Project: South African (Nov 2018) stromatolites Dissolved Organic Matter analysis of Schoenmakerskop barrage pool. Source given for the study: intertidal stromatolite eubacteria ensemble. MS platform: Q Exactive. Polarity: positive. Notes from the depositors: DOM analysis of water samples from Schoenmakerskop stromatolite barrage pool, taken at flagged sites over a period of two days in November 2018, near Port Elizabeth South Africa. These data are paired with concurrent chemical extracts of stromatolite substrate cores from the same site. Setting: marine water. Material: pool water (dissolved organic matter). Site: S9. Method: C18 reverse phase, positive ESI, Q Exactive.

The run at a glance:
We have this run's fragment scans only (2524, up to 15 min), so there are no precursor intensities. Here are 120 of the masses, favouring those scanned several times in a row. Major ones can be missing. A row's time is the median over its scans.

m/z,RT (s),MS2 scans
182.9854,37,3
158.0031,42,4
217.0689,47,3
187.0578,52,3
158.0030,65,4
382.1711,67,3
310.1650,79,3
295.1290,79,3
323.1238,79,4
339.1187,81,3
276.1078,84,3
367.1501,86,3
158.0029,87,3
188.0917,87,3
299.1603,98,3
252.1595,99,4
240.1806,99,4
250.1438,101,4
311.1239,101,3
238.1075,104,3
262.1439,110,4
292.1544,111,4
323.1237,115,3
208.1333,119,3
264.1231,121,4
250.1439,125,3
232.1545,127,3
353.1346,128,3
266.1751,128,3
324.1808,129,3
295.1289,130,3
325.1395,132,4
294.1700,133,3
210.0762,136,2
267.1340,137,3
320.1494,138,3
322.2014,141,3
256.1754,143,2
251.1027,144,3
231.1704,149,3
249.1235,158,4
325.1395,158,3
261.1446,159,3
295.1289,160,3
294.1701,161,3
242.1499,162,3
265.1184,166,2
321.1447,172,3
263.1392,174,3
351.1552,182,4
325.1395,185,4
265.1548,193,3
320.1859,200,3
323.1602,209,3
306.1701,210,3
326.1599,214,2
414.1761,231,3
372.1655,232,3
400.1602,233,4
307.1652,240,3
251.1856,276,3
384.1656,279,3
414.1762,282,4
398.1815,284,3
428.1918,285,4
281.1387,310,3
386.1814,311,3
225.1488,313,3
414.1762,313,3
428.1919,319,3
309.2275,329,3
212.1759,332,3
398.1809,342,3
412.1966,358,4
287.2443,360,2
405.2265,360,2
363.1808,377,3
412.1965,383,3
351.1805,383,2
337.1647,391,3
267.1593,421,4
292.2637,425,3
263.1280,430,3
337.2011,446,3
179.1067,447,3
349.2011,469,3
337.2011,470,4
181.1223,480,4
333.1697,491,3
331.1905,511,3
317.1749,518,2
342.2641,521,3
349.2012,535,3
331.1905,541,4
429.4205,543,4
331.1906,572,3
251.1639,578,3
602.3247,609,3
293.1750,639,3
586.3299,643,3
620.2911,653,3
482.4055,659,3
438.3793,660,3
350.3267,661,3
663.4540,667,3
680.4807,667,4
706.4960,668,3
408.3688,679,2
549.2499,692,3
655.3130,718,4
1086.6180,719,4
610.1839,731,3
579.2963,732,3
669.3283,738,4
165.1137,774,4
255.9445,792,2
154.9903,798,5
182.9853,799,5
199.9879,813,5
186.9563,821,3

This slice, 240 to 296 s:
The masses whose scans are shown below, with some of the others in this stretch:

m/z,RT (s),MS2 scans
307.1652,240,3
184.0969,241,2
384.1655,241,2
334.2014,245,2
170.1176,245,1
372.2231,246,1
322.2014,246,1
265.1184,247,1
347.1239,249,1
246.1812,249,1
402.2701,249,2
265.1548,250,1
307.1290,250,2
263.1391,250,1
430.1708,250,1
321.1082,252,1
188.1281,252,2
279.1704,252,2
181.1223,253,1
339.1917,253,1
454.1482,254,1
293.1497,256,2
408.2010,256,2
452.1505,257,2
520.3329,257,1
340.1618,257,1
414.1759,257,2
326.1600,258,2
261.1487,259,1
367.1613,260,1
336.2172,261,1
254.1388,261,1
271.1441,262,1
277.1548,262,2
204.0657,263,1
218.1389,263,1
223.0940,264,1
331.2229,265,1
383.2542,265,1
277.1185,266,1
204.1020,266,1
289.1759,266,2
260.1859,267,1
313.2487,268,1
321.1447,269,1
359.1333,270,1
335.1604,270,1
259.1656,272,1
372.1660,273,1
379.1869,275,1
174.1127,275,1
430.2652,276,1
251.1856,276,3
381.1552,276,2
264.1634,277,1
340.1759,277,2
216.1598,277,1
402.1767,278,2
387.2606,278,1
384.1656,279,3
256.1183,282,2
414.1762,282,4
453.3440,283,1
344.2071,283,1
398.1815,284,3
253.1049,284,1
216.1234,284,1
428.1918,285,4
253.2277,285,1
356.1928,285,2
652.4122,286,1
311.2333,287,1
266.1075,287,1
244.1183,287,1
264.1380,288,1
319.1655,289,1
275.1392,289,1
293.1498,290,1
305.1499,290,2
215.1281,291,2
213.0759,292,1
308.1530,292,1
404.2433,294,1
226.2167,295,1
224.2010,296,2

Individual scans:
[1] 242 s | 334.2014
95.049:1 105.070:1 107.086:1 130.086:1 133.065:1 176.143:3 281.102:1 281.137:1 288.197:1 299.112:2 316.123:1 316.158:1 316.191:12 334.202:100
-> Likely formula C19H27NO4 ([M+H]+, ion C19H28NO4+).
Peaks:
- 334.202: precursor
- 316.191: C19H26NO3+ loss of H2O
- 288.197: C18H26NO2+ loss of CH2O2
- 176.143: C12H18N+ loss of C7H10O4
- 133.065: C9H9O+
- 130.086: C6H12NO2+
- 107.086: C8H11+
- 105.070: C8H9+
- 95.049: C6H7O+
Structure candidates for C19H27NO4 [M+H]+, most likely first:
- Drotebanol, COc1ccc2c(c1OC)C13CCN(C)C(C2)C1(O)CCC(O)C3 (0.09)
- C=C1CC(O)C2C(OC(=O)C2N2CCCCC2)C2C(C)C(=O)CC12 (0.04)
- something else (0.87)

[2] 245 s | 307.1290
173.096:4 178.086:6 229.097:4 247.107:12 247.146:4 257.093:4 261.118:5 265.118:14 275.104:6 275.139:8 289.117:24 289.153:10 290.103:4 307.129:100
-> The ion is C15H19N2O5+.
Peaks:
- 307.129: precursor
- 290.103: C15H16NO5+ loss of NH3
- 289.117: C15H17N2O4+ loss of H2O
- 265.118: C13H17N2O4+ loss of C2H2O
- 257.093: C14H13N2O3+
- 247.107: C13H15N2O3+ loss of C2H4O2
- 229.097: C13H13N2O2+ loss of C2H6O3
- 178.086: C10H12NO2+ loss of C5H7NO3
- 173.096: C12H13O+ loss of C3H6N2O4

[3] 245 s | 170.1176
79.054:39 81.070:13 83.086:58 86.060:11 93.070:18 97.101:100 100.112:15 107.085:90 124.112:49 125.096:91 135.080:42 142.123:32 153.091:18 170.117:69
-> The ion is C9H16NO2+.
Peaks:
- 170.117: precursor
- 153.091: C9H13O2+ loss of NH3
- 142.123: C8H16NO+ loss of CO
- 135.080: C9H11O+ loss of H2O + NH3
- 125.096: C8H13O+ loss of CH3NO
- 124.112: C8H14N+ loss of CH2O2
- 107.085: C8H11+ loss of CH5NO2
- 100.112: C6H14N+ loss of C3H2O2
- 97.101: C7H13+ loss of C2H3NO2
- 93.070: C7H9+ loss of C2H7NO2
- 86.060: C4H8NO+ loss of C5H8O
- 83.086: C6H11+ loss of C3H5NO2
- 81.070: C6H9+ loss of C3H7NO2
- 79.054: C6H7+ loss of C3H9NO2

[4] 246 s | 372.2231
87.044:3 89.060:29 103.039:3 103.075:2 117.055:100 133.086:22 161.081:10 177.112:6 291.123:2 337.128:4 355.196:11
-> Likely COC(=O)COCCOCCOCCOCCOCCOCCO (C15H30O9, [M+NH4]+). Likely class: Carboxylic acids and derivatives.
Peaks:
- 355.196: C15H31O9+ loss of NH3
- 177.112: C8H17O4+ loss of C7H17NO5
- 161.081: C7H13O4+
- 133.086: C6H13O3+
- 117.055: C5H9O3+
- 89.060: C4H9O2+
Structure candidates for C15H30O9 [M+NH4]+, most likely first:
- COC(=O)COCCOCCOCCOCCOCCOCCO (0.73)
- O=C(O)CCOCCOCCOCCOCCOCCOCCO (0.05)
- something else (0.22)

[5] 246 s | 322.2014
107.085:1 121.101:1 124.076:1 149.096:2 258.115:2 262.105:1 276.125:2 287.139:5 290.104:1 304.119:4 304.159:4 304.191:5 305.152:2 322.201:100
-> Ion formula probably C18H28NO4+.

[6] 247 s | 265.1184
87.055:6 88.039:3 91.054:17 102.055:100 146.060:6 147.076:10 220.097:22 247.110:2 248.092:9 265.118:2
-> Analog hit: a known compound | NC(CC(=O)NC(=O)Cc1ccccc1)C(=O)O | [M+H]+ | delta +14.0157 | +CH2. Formula C13H16N2O4, [M+H]+. Treat the relationship as a lead only.
Peaks:
- 265.118: precursor
- 248.092: C13H14NO4+ loss of NH3
- 220.097: C12H14NO3+ loss of CH3NO
- 147.076: C5H11N2O3+ loss of C8H6O
- 146.060: C9H8NO+ loss of C4H9NO3
- 102.055: C4H8NO2+ loss of C9H9NO2
- 91.054: C7H7+ loss of C6H10N2O4
- 88.039: C3H6NO2+ loss of C10H11NO2
- 87.055: C3H7N2O+ loss of C10H10O3

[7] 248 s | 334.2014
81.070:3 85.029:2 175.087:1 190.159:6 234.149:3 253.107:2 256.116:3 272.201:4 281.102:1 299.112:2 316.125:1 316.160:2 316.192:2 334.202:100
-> Ion formula probably C19H28NO4+.
Peaks:
- 334.202: precursor
- 272.201: C18H26NO+ loss of CH2O3
- 234.149: C14H20NO2+ loss of C5H8O2
- 190.159: C13H20N+ loss of C6H8O4
- 85.029: C4H5O2+
- 81.070: C6H9+

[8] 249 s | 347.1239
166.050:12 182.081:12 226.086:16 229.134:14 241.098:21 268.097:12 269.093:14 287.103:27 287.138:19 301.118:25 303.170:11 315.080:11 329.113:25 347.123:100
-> Likely formula C17H18N2O6 ([M+H]+, ion C17H19N2O6+).
Peaks:
- 347.123: precursor
- 329.113: C17H17N2O5+ loss of H2O
- 301.118: C16H17N2O4+ loss of CH2O2
- 287.103: C15H15N2O4+ loss of C2H4O2
- 269.093: C15H13N2O3+ loss of C2H6O3
- 268.097: C16H14NO3+ loss of CH5NO3
- 241.098: C14H13N2O2+ loss of C3H6O4
- 229.134: C14H17N2O+ loss of C3H2O5
- 226.086: C14H12NO2+ loss of C3H7NO4
- 182.081: C9H12NO3+ loss of C8H7NO3
- 166.050: C8H8NO3+ loss of C9H11NO3
Structure candidates for C17H18N2O6 [M+H]+, most likely first:
- O=Cc1cc(CCC(=O)O)c(Cc2[nH]c(C=O)cc2CCC(=O)O)[nH]1 (0.08)
- Miraxanthin V, O=C(O)C1=CC(=CC=NCCc2ccc(O)c(O)c2)CC(C(=O)O)N1 (0.03)
- something else (0.89)

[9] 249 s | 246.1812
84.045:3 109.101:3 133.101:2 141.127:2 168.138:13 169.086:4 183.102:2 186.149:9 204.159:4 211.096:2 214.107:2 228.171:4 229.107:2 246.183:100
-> Likely formula C11H23N3O3 ([M+H]+, ion C11H24N3O3+).
Peaks:
- 246.183: precursor
- 228.171: C11H22N3O2+ loss of H2O
- 204.159: C10H22NO3+ loss of CH2N2
- 186.149: C10H20NO2+ loss of CH4N2O
- 168.138: C10H18NO+ loss of CH6N2O2
- 141.127: C9H17O+ loss of C2H7N3O2
- 133.101: C10H13+
- 109.101: C8H13+ loss of C3H11N3O3
- 84.045: C4H6NO+ loss of C7H18N2O2

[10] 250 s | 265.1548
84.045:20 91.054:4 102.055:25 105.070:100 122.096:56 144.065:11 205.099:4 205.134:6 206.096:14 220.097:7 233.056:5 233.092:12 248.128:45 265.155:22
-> The ion is C14H21N2O3+.
Peaks:
- 265.155: precursor
- 248.128: C14H18NO3+ loss of NH3
- 220.097: C12H14NO3+ loss of C2H7N
- 205.134: C12H17N2O+ loss of C2H4O2
- 144.065: C6H10NO3+ loss of C8H11N
- 122.096: C8H12N+ loss of C6H9NO3
- 105.070: C8H9+ loss of C6H12N2O3
- 102.055: C4H8NO2+ loss of C10H13NO
- 91.054: C7H7+ loss of C7H14N2O3
- 84.045: C4H6NO+ loss of C10H15NO2

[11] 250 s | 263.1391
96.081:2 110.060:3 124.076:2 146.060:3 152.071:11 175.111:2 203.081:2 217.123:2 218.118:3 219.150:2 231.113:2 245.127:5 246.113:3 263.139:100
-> Ion formula probably C14H19N2O3+. This ion alone may not settle the call.
Peaks:
- 263.139: precursor
- 246.113: C14H16NO3+ loss of NH3
- 231.113: C13H15N2O2+ loss of CH4O
- 219.150: C13H19N2O+ loss of CO2
- 218.118: C13H16NO2+ loss of CH3NO
- 203.081: C11H11N2O2+ loss of C3H8O
- 175.111: C12H15O+ loss of C2H4N2O2
- 152.071: C8H10NO2+ loss of C6H9NO
- 146.060: C9H8NO+ loss of C5H11NO2
- 124.076: C7H10NO+ loss of C7H9NO2
- 110.060: C6H8NO+ loss of C8H11NO2
- 96.081: C6H10N+ loss of C8H9NO3

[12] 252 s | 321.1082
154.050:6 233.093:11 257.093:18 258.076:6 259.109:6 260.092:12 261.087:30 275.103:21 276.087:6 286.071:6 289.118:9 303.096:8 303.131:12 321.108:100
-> The ion is C15H17N2O6+.
Peaks:
- 321.108: precursor
- 286.071: C15H12NO5+ loss of H2O + NH3
- 276.087: C14H14NO5+ loss of CH3NO
- 275.103: C14H15N2O4+ loss of CH2O2
- 261.087: C13H13N2O4+ loss of C2H4O2
- 260.092: C14H14NO4+ loss of CH3NO2
- 258.076: C14H12NO4+ loss of CH5NO2
- 257.093: C14H13N2O3+ loss of CH2O2 + H2O
- 154.050: C7H8NO3+ loss of C8H9NO3

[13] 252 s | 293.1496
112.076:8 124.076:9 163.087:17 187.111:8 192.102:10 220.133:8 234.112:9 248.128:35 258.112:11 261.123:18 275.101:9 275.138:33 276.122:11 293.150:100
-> The ion is C15H21N2O4+.
Peaks:
- 293.150: precursor
- 261.123: C14H17N2O3+ loss of CH4O
- 258.112: C15H16NO3+ loss of H2O + NH3
- 248.128: C14H18NO3+ loss of CH3NO
- 234.112: C13H16NO3+ loss of C2H5NO
- 220.133: C13H18NO2+ loss of C2H3NO2
- 192.102: C11H14NO2+ loss of C4H7NO2
- 187.111: C13H15O+ loss of C2H6N2O3
- 163.087: C9H11N2O+ loss of C6H10O3
- 124.076: C7H10NO+ loss of C8H11NO3
- 112.076: C6H10NO+ loss of C9H11NO3
Structure candidates for C15H20N2O4 [M+H]+, most likely first:
- Bripiodionen, CC(C)C1OC(=C2C(=O)C(CC(N)=O)N=C2O)C=CC1C (0.08)
- Epiderstatin, CC1CC(C)C(O)=NC1=CC(=O)CC1CC(=O)N=C(O)C1 (0.08)
- something else (0.84)

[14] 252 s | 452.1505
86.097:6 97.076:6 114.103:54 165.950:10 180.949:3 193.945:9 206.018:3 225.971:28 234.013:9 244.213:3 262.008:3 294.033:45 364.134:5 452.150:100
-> Low-mass fragments fit 114.103 C5H12N3+, 97.076 C5H9N2+, 86.097 C5H12N+. Candidate ion formulas, none certain: C16H26N3O12+, score 0.10. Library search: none.

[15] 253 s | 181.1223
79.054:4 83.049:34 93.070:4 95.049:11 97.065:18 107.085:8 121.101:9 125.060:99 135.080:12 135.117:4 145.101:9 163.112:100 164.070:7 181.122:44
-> Likely formula C11H16O2 ([M+H]+, ion C11H17O2+).
Peaks:
- 181.122: precursor
- 163.112: C11H15O+ loss of H2O
- 145.101: C11H13+ loss of 2 H2O
- 135.117: C10H15+ loss of CH2O2
- 135.080: C9H11O+ loss of C2H6O
- 125.060: C7H9O2+ loss of C4H8
- 121.101: C9H13+ loss of C2H4O2
- 107.085: C8H11+ loss of C3H6O2
- 97.065: C6H9O+ loss of C5H8O
- 95.049: C6H7O+ loss of C5H10O
- 93.070: C7H9+ loss of C4H8O2
- 83.049: C5H7O+ loss of C6H10O
- 79.054: C6H7+ loss of C5H10O2
Structure candidates for C11H16O2 [M+H]+, most likely first:
- 3-methyl-1-(7-oxabicyclo[2.2.1]heptan-2-yl)but-2-en-1-one, CC(C)=CC(=O)C1CC2CCC1O2 (0.10)
- 2,2-dimethyl-5,6,7,8-tetrahydro-3H-chromen-4-one, CC1(C)CC(=O)C2=C(CCCC2)O1 (0.06)
- CC(C)=CC(=O)CC1CCCC1=O (in silico) (0.03)
- something else (0.81)

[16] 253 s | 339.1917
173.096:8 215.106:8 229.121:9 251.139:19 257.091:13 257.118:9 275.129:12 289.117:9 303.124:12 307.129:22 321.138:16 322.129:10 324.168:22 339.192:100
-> Ion formula probably C17H27N2O5+.
Peaks:
- 339.192: precursor
- 324.168: C16H24N2O5+•
- 257.118: C16H17O3+
- 251.139: C13H19N2O3+ loss of C4H8O2
- 215.106: C14H15O2+
- 173.096: C12H13O+ loss of C5H14N2O4

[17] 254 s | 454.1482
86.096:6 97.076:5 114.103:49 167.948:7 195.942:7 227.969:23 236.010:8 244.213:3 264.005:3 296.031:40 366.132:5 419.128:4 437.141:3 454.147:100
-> Low-mass fragments fit 114.103 C5H12N3+, 97.076 C5H9N2+, 86.096 C5H12N+. No confident formula. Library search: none.

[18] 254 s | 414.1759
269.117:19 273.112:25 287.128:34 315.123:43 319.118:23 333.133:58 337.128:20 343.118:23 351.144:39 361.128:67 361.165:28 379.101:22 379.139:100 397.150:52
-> The ion is C19H28NO9+.
Peaks:
- 397.150: C19H25O9+ loss of NH3
- 379.139: C19H23O8+ loss of H2O + NH3
- 361.128: C19H21O7+ loss of 2 H2O + NH3
- 351.144: C18H23O7+ loss of CH5NO2
- 343.118: C19H19O6+
- 337.128: C17H21O7+ loss of C2H7NO2
- 333.133: C18H21O6+
- 319.118: C17H19O6+
- 315.123: C18H19O5+
- 287.128: C17H19O4+
- 273.112: C16H17O4+
- 269.117: C17H17O3+

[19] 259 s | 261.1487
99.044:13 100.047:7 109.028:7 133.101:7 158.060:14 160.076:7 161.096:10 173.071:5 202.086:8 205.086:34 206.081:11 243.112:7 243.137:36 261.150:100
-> Likely formula C16H20O3 ([M+H]+, ion C16H21O3+).
Peaks:
- 261.150: precursor
- 243.137: C16H19O2+ loss of H2O
- 205.086: C12H13O3+ loss of C4H8
- 161.096: C11H13O+ loss of C5H8O2
- 133.101: C10H13+ loss of C6H8O3
- 109.028: C6H5O2+ loss of C10H16O
- 99.044: C5H7O2+ loss of C11H14O

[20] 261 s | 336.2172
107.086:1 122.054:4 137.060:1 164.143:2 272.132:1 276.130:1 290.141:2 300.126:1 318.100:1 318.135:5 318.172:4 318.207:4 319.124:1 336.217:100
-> Ion formula probably C19H30NO4+.

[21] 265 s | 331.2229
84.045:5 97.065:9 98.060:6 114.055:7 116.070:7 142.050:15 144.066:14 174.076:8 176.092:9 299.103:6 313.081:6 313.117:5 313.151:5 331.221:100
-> Ion formula probably C16H31N2O5+. The call may need more than this one scan.
Peaks:
- 331.221: precursor
- 176.092: C7H14NO4+ loss of C9H17NO
- 174.076: C7H12NO4+ loss of C9H19NO
- 144.066: C6H10NO3+ loss of C10H21NO2
- 142.050: C6H8NO3+ loss of C10H23NO2
- 116.070: C5H10NO2+
- 114.055: C5H8NO2+
- 98.060: C5H8NO+
- 97.065: C6H9O+
- 84.045: C4H6NO+

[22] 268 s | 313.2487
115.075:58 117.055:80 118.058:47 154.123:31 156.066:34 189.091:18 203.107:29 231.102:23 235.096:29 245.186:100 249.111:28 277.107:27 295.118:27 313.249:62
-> Neutral losses: C5H8 to 245.186. Low-mass fragments fit 156.066 C7H10NO3+, 154.123 C9H16NO+, 117.055 C5H9O3+, 115.075 C6H11O2+. Candidate ion formulas, none certain: C17H33N2O3+, score 0.19. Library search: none.

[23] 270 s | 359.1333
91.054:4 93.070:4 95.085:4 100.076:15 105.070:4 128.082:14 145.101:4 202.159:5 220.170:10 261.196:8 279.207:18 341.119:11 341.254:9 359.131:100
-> Low-mass fragments fit 145.101 C11H13+, 128.082 C5H10N3O+, 105.070 C8H9+, 100.076 C5H10NO+, 95.085 C7H11+, 93.070 C7H9+, 91.054 C7H7+. No confident formula. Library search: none.

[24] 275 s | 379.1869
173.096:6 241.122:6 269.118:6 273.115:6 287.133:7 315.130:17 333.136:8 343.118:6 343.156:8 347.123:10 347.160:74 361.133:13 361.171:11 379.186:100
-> Ion formula probably C19H27N2O6+. This ion alone may not settle the call.
Peaks:
- 379.186: precursor
- 347.160: C18H23N2O5+ loss of CH4O
- 269.118: C17H17O3+
- 241.122: C16H17O2+ loss of C3H10N2O4
- 173.096: C12H13O+

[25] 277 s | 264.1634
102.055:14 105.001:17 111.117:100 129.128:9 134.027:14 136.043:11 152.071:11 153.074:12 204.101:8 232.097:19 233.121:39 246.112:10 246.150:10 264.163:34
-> Likely formula C12H25NO3S ([M+H]+, ion C12H26NO3S+). Likely class: Carboxylic acids and derivatives.
Peaks:
- 264.163: precursor
- 233.121: C11H21O3S+ loss of CH5N
- 136.043: C4H10NO2S+ loss of C8H16O
- 134.027: C4H8NO2S+ loss of C8H18O
- 129.128: C8H17O+ loss of C4H9NO2S
- 111.117: C8H15+ loss of C4H11NO3S
- 105.001: C3H5O2S+ loss of C9H21NO
- 102.055: C4H8NO2+ loss of C8H18OS

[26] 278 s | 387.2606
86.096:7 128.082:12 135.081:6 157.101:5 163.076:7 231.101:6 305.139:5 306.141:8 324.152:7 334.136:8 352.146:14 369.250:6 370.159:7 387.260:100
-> Ion formula probably C18H35N4O5+. The call may need more than this one scan.
Peaks:
- 387.260: precursor
- 369.250: C18H33N4O4+ loss of H2O
- 163.076: C10H11O2+
- 157.101: C12H13+
- 135.081: C9H11O+
- 128.082: C5H10N3O+
- 86.096: C5H12N+

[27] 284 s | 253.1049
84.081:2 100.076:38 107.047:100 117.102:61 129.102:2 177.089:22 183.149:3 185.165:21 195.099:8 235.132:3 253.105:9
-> Ion formula probably C11H18NaO5+.
Peaks:
- 253.105: precursor
- 195.099: C9H16NaO3+ loss of C2H2O2
- 177.089: C9H14NaO2+ loss of C2H4O3
- 107.047: C5H8NaO+ loss of C6H10O4

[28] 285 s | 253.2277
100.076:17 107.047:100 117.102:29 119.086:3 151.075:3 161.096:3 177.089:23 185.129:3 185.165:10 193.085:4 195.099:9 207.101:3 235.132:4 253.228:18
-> Ion formula probably C15H29N2O+. The call may need more than this one scan. Much of the strong signal is not assigned to this ion.

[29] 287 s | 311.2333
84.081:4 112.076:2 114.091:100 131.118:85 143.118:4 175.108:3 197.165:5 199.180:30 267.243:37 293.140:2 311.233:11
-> Neutral losses: CO2 to 267.243. Candidate ion formulas, none certain: C17H31N2O3+, score 0.53. Under C17H31N2O3+: peaks explained: 267.243 C16H31N2O+, 199.180 C11H23N2O+, 197.165 C11H21N2O+, 143.118 C7H15N2O+, 131.118 C6H15N2O+, 114.091 C6H12NO+. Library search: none.

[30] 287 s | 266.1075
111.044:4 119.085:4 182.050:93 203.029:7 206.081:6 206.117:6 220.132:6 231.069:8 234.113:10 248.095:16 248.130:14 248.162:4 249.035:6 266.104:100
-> No confident formula. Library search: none.

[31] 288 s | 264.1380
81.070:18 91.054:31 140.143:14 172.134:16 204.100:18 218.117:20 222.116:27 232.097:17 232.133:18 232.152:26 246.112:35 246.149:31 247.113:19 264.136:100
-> Low-mass fragments fit 172.134 C9H18NO2+, 140.143 C9H18N+, 91.054 C7H7+, 81.070 C6H9+. No confident formula. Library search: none.

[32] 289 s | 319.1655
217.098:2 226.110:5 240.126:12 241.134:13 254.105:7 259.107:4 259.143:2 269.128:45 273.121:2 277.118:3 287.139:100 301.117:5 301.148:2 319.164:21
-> Ion formula probably C17H23N2O4+.
Peaks:
- 319.164: precursor
- 287.139: C16H19N2O3+ loss of CH4O
- 269.128: C16H17N2O2+
- 241.134: C15H17N2O+ loss of C2H6O3
- 240.126: C15H16N2O+•

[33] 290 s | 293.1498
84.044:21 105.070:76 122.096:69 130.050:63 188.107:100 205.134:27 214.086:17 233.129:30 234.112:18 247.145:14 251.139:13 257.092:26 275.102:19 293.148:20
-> [M+H]+ of C15H20N2O4; best candidate, uncertain: 2-acetamido-5-oxo-5-(2-phenylethylamino)pentanoic acid, CC(=O)NC(CCC(=O)NCCc1ccccc1)C(=O)O. Likely class: Carboxylic acids and derivatives.
Peaks:
- 293.148: precursor
- 251.139: C13H19N2O3+ loss of C2H2O
- 234.112: C13H16NO3+ loss of C2H5NO
- 233.129: C13H17N2O2+ loss of C2H4O2
- 214.086: C13H12NO2+
- 205.134: C12H17N2O+ loss of C3H4O3
- 188.107: C12H14NO+ loss of C3H7NO3
- 130.050: C5H8NO3+ loss of C10H13NO
- 122.096: C8H12N+ loss of C7H9NO4
- 105.070: C8H9+ loss of C7H12N2O4
- 84.044: C4H6NO+
Structure candidates for C15H20N2O4 [M+H]+, most likely first:
- 2-acetamido-5-oxo-5-(2-phenylethylamino)pentanoic acid, CC(=O)NC(CCC(=O)NCCc1ccccc1)C(=O)O (0.69)
- something else (0.31)

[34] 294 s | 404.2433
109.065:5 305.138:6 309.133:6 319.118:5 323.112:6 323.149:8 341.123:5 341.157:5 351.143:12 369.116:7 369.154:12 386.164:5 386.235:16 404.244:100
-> Low-mass fragments fit 109.065 C7H9O+. No confident formula. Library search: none.

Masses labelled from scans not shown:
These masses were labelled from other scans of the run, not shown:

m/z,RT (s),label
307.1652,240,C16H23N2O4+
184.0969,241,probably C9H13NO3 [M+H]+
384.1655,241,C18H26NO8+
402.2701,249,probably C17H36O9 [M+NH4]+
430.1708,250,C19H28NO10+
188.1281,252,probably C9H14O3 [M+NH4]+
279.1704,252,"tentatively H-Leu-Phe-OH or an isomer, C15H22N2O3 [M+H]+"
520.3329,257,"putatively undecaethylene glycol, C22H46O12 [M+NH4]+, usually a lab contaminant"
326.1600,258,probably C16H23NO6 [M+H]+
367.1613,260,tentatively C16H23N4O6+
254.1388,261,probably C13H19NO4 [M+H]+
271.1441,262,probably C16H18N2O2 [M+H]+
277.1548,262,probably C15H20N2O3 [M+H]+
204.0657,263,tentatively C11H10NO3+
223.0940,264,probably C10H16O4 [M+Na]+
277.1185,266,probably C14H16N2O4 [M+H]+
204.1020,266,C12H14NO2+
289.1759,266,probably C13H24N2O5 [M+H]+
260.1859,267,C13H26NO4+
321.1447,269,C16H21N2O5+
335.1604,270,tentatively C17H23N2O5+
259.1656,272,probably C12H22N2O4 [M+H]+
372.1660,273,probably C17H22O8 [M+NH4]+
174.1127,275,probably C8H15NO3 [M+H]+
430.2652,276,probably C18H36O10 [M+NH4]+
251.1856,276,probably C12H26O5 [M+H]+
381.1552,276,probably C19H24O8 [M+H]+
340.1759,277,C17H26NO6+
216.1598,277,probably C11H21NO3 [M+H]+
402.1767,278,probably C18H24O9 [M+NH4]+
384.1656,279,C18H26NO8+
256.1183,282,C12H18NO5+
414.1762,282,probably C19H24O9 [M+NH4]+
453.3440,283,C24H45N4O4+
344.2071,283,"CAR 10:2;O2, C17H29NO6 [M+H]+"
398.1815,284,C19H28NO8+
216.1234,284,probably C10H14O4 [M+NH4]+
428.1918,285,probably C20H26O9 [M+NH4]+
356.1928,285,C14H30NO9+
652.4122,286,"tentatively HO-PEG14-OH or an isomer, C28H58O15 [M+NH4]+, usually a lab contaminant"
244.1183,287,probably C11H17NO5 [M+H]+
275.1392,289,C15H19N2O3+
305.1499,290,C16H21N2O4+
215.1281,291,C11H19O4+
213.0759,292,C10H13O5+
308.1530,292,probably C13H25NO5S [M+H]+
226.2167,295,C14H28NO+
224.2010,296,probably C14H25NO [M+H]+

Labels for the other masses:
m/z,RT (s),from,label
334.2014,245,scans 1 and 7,probably C19H27NO4 [M+H]+
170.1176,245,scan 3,C9H16NO2+
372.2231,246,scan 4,"likely COC(=O)COCCOCCOCCOCCOCCOCCO, C15H30O9 [M+NH4]+, usually a lab contaminant"
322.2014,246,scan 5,tentatively C18H28NO4+
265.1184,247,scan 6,probably C13H16N2O4 [M+H]+
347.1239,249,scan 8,probably C17H18N2O6 [M+H]+
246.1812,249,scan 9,probably C11H23N3O3 [M+H]+
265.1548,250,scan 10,C14H21N2O3+
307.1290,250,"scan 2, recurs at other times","C15H19N2O5+ (perhaps background, or a peak's tail)"
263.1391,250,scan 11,tentatively C14H19N2O3+
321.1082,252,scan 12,C15H17N2O6+
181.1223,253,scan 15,probably C11H16O2 [M+H]+
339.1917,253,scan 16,tentatively C17H27N2O5+
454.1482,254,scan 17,unlabelled
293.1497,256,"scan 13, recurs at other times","C15H21N2O4+ (perhaps background, or a peak's tail)"
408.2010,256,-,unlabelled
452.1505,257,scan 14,unlabelled
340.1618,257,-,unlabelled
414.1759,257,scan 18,C19H28NO9+
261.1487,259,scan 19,probably C16H20O3 [M+H]+
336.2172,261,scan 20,tentatively C19H30NO4+
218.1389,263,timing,probably [M+NH4]+ of the molecule that gives 223.0940 (C10H16O4)
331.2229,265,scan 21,tentatively C16H31N2O5+
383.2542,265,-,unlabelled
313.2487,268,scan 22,unlabelled
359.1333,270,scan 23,unlabelled
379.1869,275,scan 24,tentatively C19H27N2O6+
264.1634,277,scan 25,probably C12H25NO3S [M+H]+
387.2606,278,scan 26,tentatively C18H35N4O5+
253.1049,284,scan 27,tentatively C11H18NaO5+
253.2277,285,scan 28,tentatively C15H29N2O+ (the spectrum may be mixed)
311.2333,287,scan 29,unlabelled
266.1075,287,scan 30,unlabelled
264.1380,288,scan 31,unlabelled
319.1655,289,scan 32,tentatively C17H23N2O4+
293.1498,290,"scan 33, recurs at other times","tentatively 2-acetamido-5-oxo-5-(2-phenylethylamino)pentanoic acid, C15H20N2O4 [M+H]+ (perhaps background, or a peak's tail)"
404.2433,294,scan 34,unlabelled

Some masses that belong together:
- At 264 s, 2 masses probably come from one molecule, C10H16O4: 223.0940 [M+Na]+ and 218.1389 [M+NH4]+.